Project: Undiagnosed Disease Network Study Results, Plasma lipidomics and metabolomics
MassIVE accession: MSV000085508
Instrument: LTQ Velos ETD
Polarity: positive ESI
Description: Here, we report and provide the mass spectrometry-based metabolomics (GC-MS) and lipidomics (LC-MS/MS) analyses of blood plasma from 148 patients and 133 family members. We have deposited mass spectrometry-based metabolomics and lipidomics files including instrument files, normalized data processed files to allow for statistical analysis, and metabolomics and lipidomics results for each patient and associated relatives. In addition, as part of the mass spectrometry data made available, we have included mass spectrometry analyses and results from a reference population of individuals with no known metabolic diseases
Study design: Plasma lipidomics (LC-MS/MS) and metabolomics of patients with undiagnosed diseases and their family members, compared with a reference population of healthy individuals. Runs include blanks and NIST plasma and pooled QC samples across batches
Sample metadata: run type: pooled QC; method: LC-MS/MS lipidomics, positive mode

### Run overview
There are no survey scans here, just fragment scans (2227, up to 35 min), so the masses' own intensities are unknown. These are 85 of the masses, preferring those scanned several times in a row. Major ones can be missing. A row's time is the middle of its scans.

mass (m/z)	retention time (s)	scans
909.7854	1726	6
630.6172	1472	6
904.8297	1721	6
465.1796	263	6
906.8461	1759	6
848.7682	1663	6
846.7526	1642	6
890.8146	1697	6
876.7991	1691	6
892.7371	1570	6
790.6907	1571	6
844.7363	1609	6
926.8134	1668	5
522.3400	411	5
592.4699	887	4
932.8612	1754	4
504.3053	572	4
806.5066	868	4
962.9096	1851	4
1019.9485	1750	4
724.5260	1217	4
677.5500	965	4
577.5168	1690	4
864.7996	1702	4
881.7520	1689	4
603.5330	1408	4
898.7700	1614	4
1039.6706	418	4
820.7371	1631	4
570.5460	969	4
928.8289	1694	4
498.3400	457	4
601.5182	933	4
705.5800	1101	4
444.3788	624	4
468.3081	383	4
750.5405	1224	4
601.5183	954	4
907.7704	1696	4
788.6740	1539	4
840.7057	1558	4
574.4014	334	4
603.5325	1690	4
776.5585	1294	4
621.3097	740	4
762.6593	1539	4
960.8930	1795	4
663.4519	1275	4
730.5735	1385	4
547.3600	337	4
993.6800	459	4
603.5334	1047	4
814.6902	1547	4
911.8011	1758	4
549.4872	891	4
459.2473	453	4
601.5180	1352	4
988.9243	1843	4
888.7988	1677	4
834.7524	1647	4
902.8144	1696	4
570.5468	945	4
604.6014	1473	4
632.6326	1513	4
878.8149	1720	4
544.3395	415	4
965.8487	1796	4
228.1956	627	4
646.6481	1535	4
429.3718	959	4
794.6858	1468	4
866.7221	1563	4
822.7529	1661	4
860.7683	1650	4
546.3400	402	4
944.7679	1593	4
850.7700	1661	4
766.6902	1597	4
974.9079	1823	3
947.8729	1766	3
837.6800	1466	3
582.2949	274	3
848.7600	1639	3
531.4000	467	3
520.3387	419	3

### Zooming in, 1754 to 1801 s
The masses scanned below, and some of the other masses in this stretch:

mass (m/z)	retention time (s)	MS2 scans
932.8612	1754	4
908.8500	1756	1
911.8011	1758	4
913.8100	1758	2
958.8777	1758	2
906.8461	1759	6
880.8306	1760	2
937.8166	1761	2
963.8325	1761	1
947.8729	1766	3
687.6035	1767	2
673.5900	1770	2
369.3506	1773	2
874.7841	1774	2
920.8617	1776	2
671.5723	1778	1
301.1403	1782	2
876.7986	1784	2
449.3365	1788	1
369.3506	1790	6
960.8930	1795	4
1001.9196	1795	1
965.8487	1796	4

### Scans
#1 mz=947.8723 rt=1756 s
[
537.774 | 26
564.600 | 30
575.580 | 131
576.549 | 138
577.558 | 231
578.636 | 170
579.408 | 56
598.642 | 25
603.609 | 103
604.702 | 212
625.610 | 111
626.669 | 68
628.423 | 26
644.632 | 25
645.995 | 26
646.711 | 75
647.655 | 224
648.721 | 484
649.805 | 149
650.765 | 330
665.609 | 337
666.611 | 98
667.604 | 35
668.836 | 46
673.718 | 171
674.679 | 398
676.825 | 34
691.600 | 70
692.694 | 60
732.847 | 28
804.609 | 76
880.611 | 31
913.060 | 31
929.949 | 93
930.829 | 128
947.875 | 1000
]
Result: Best ion formula, uncertain: C59H115N2O6+. Another ion of the same compound would help confirm this.

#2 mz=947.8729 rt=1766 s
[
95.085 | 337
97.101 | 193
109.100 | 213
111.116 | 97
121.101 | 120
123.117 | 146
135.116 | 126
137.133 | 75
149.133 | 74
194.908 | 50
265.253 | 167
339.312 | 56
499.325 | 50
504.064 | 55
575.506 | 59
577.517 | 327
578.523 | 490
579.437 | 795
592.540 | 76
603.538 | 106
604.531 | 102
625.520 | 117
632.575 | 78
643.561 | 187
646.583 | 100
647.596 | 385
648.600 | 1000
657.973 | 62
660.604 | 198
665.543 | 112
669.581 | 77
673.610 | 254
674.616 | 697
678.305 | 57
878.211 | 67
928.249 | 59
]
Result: Best ion formula, uncertain: C59H115N2O6+. Another ion of the same compound would help confirm this.
Annotated peaks:
673.610 C39H81N2O6+
660.604 C43H80O4+•
647.596 C42H79O4+
643.561 C37H75N2O6+
604.531 C38H70NO4+
577.517 C37H69O4+
265.253 C18H33O+
149.133 C11H17+
137.133 C10H17+
135.116 C10H15+
123.117 C9H15+
121.101 C9H13+
111.116 C8H15+
109.100 C8H13+
97.101 C7H13+
95.085 C7H11+

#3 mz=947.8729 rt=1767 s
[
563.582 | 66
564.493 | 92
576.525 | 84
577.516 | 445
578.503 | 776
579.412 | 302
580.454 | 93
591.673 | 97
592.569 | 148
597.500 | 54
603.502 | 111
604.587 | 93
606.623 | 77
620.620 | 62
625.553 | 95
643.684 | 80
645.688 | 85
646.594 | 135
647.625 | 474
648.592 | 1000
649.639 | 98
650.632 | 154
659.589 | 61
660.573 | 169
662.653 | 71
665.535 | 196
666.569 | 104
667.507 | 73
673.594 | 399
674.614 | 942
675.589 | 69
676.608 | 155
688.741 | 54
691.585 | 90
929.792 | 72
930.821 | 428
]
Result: Best ion formula, uncertain: C59H115N2O6+. This scan alone may not settle the call.
Annotated peaks:
691.585 C43H79O6+
675.589 C43H79O5+
648.592 C41H78NO4+
643.684 C44H87N2+
625.553 C37H73N2O5+
578.503 C35H66N2O4+•
577.516 C32H69N2O6+

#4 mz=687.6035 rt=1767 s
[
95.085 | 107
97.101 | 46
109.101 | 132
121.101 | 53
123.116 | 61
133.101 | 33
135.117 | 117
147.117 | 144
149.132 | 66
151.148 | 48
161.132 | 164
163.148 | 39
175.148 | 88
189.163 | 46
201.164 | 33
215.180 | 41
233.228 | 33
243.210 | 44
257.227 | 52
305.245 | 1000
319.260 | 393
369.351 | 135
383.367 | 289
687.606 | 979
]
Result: [M+Na]+ of C46H80O2; probably SE 28:1/18:1, CCCCCCCCC=CCCCCCCCC(=O)OC1CCC2(C)C(=CCC3C2CCC2(C)C(C(C)CCC(C)C(C)C)CCC32)C1 or a near isomer. Class: Steroids and steroid derivatives.
Ranked candidates for C46H80O2 [M+Na]+:
SE 28:1/18:1, CCCCCCCCC=CCCCCCCCC(=O)OC1CCC2(C)C(=CCC3C2CCC2(C)C(C(C)CCC(C)C(C)C)CCC32)C1: 0.30
CCCCCCCCC=CCCCCCCCC(=O)OC1CCC2(C)C(=CCC3C2CCC2(C)C(C(C)CCCC(C)CC)CCC32)C1: 0.03
something else: 0.67
Annotated peaks:
687.606 C46H80NaO2+ (precursor)
383.367 C28H47+
369.351 C27H45+
319.260 C19H36NaO2+
305.245 C18H34NaO2+
257.227 C19H29+
243.210 C18H27+
215.180 C16H23+
189.163 C14H21+
175.148 C13H19+
161.132 C12H17+
151.148 C11H19+
149.132 C11H17+
147.117 C11H15+
135.117 C10H15+
123.116 C9H15+
121.101 C9H13+
109.101 C8H13+
97.101 C7H13+
95.085 C7H11+

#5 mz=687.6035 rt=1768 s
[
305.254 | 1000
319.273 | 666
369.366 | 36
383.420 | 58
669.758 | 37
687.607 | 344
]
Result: Best ion formula, uncertain: C46H80NaO2+. This scan alone may not settle the call. Much of the strong signal is not assigned to this ion.

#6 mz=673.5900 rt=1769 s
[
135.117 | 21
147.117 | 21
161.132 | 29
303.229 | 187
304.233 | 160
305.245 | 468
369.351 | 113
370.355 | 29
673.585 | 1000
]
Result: A weak lead: CE 18:1, C45H78O2, [M+Na]+.
Annotated peaks:
673.585 C45H78NaO2+ (precursor)
369.351 C27H45+
305.245 C18H34NaO2+
303.229 C18H32NaO2+
161.132 C12H17+
147.117 C11H15+
135.117 C10H15+

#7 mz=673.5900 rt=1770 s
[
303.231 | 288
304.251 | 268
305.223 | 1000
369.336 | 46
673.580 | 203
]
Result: Likely formula C45H78O2 ([M+Na]+, ion C45H78NaO2+). This scan alone may not settle the call.
Annotated peaks:
303.231 C20H31O2+

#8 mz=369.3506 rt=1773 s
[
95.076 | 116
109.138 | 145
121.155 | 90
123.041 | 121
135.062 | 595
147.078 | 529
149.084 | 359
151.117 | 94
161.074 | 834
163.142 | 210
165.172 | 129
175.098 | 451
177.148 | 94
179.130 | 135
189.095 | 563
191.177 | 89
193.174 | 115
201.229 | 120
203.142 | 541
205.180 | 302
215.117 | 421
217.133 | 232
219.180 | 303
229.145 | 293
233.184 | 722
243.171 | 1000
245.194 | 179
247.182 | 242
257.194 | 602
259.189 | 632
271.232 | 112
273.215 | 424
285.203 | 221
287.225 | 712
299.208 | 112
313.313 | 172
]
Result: Ion formula C27H45+; adduct and structure open. This scan alone may not settle the call. Much of the strong signal is not assigned to this ion.

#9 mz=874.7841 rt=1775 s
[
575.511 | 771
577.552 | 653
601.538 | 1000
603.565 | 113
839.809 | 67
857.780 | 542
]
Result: Ion formula C55H104NO6+; adduct and structure open. Class: Glycerolipids. This scan alone may not settle the call.
Annotated peaks:
857.780 C55H103NO5+•
601.538 C36H73O6+

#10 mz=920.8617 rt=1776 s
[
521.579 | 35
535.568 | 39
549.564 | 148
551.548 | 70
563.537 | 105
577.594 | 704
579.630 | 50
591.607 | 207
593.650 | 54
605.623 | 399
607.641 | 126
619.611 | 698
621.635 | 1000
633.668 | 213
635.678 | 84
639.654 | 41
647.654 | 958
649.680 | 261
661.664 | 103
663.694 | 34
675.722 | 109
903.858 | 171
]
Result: Best ion formula, uncertain: C58H114NO6+.

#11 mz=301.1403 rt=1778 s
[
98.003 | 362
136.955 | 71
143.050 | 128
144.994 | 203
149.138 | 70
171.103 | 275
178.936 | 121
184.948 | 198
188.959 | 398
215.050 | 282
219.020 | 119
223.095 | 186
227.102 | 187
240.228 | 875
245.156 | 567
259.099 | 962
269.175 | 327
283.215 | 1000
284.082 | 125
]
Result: Best ion formula, uncertain: C16H22NaO4+. This scan alone may not settle the call.

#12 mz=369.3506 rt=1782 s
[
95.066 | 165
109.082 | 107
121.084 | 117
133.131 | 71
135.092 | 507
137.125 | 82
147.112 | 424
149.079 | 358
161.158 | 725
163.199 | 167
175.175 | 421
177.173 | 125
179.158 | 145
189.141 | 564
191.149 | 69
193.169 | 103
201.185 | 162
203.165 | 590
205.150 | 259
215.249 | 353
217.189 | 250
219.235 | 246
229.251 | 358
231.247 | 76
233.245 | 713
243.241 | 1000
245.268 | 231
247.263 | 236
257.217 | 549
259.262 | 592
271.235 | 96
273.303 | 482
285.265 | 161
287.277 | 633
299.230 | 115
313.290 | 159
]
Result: Best ion formula, uncertain: C27H45+. This scan alone may not settle the call. Much of the strong signal is not assigned to this ion.

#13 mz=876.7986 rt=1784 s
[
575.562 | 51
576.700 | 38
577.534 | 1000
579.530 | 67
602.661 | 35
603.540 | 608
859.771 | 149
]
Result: Ion formula C55H106NO6+; adduct and structure open. This scan alone may not settle the call. Much of the strong signal is not assigned to this ion.

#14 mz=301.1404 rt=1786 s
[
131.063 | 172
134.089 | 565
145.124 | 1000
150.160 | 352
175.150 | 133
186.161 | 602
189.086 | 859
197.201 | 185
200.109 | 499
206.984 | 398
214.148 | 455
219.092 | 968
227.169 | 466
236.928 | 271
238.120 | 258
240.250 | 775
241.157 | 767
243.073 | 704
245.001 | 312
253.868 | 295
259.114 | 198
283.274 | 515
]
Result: Best ion formula, uncertain: C16H22NaO4+. This scan alone may not settle the call. Much of the strong signal is not assigned to this ion.

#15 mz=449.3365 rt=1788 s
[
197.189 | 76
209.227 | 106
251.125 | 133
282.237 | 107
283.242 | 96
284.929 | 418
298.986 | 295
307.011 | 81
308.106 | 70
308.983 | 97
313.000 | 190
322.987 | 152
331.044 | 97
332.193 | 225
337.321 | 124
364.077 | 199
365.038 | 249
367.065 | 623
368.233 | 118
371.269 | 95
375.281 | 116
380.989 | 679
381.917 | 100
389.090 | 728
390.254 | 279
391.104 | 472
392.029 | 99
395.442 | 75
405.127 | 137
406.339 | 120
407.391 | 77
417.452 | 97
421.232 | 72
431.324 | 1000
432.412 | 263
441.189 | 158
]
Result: Best ion formula, uncertain: C26H45N2O4+. This scan alone may not settle the call. Much of the strong signal is not assigned to this ion.

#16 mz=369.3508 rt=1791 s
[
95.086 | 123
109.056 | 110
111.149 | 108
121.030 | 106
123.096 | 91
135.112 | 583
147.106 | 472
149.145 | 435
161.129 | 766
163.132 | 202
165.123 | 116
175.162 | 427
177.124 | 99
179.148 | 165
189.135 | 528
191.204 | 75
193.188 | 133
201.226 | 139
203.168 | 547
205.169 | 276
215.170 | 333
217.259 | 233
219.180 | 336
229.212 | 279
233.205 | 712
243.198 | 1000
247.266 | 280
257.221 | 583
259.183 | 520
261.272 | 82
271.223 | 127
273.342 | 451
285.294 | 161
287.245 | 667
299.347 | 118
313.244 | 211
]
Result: Best ion formula, uncertain: C27H45+. This scan alone may not settle the call. Much of the strong signal is not assigned to this ion.

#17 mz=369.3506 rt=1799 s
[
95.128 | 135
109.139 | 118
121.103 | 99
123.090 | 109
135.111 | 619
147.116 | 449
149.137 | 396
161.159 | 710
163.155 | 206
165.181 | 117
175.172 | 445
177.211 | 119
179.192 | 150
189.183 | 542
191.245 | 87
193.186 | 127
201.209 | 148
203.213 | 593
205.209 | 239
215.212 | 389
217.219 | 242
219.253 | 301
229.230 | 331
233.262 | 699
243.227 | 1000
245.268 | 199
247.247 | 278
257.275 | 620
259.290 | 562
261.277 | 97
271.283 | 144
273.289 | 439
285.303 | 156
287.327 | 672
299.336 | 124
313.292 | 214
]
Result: Ion formula C27H45+; adduct and structure open. This scan alone may not settle the call. Much of the strong signal is not assigned to this ion.

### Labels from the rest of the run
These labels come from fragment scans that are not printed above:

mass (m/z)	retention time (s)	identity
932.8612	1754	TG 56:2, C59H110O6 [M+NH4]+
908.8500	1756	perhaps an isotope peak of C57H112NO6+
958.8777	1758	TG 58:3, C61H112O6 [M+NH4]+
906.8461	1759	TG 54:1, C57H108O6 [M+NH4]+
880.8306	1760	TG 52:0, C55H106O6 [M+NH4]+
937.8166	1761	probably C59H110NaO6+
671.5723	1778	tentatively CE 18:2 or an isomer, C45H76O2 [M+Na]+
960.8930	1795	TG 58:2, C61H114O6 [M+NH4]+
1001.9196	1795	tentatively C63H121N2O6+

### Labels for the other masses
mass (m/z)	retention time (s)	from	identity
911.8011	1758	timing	probably [M+Na]+ of the molecule that gives 906.8461 (TG 54:1)
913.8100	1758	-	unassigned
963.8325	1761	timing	probably [M+Na]+ of the molecule that gives 958.8777 (TG 58:3)
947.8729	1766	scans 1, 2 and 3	tentatively C59H115N2O6+
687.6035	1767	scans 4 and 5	likely SE 28:1/18:1 or an isomer, C46H80O2 [M+Na]+
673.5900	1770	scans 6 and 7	tentatively CE 18:1, C45H78O2 [M+Na]+
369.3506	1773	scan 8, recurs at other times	probably C27H45+ (the spectrum may be mixed) (perhaps background, or a peak's tail)
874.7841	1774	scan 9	probably C55H104NO6+
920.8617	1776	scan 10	tentatively C58H114NO6+
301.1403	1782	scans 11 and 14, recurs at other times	tentatively C16H22NaO4+ (perhaps background, or a peak's tail)
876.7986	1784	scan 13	probably C55H106NO6+ (the spectrum may be mixed)
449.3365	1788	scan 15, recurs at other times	tentatively C26H45N2O4+ (the spectrum may be mixed) (perhaps background, or a peak's tail)
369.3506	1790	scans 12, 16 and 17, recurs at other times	tentatively C27H45+ (the spectrum may be mixed) (perhaps background, or a peak's tail)
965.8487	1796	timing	probably [M+Na]+ of the molecule that gives 960.8930 (TG 58:2)

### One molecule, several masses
- At 1758 s, 2 masses probably come from one molecule, TG 58:3 (C61H112O6): 958.8777 [M+NH4]+ and 963.8325 [M+Na]+.
- At 1759 s, 2 masses probably come from one molecule, TG 54:1 (C57H108O6): 906.8461 [M+NH4]+ and 911.8011 [M+Na]+.
- At 1795 s, 2 masses probably come from one molecule, TG 58:2 (C61H114O6): 960.8930 [M+NH4]+ and 965.8487 [M+Na]+.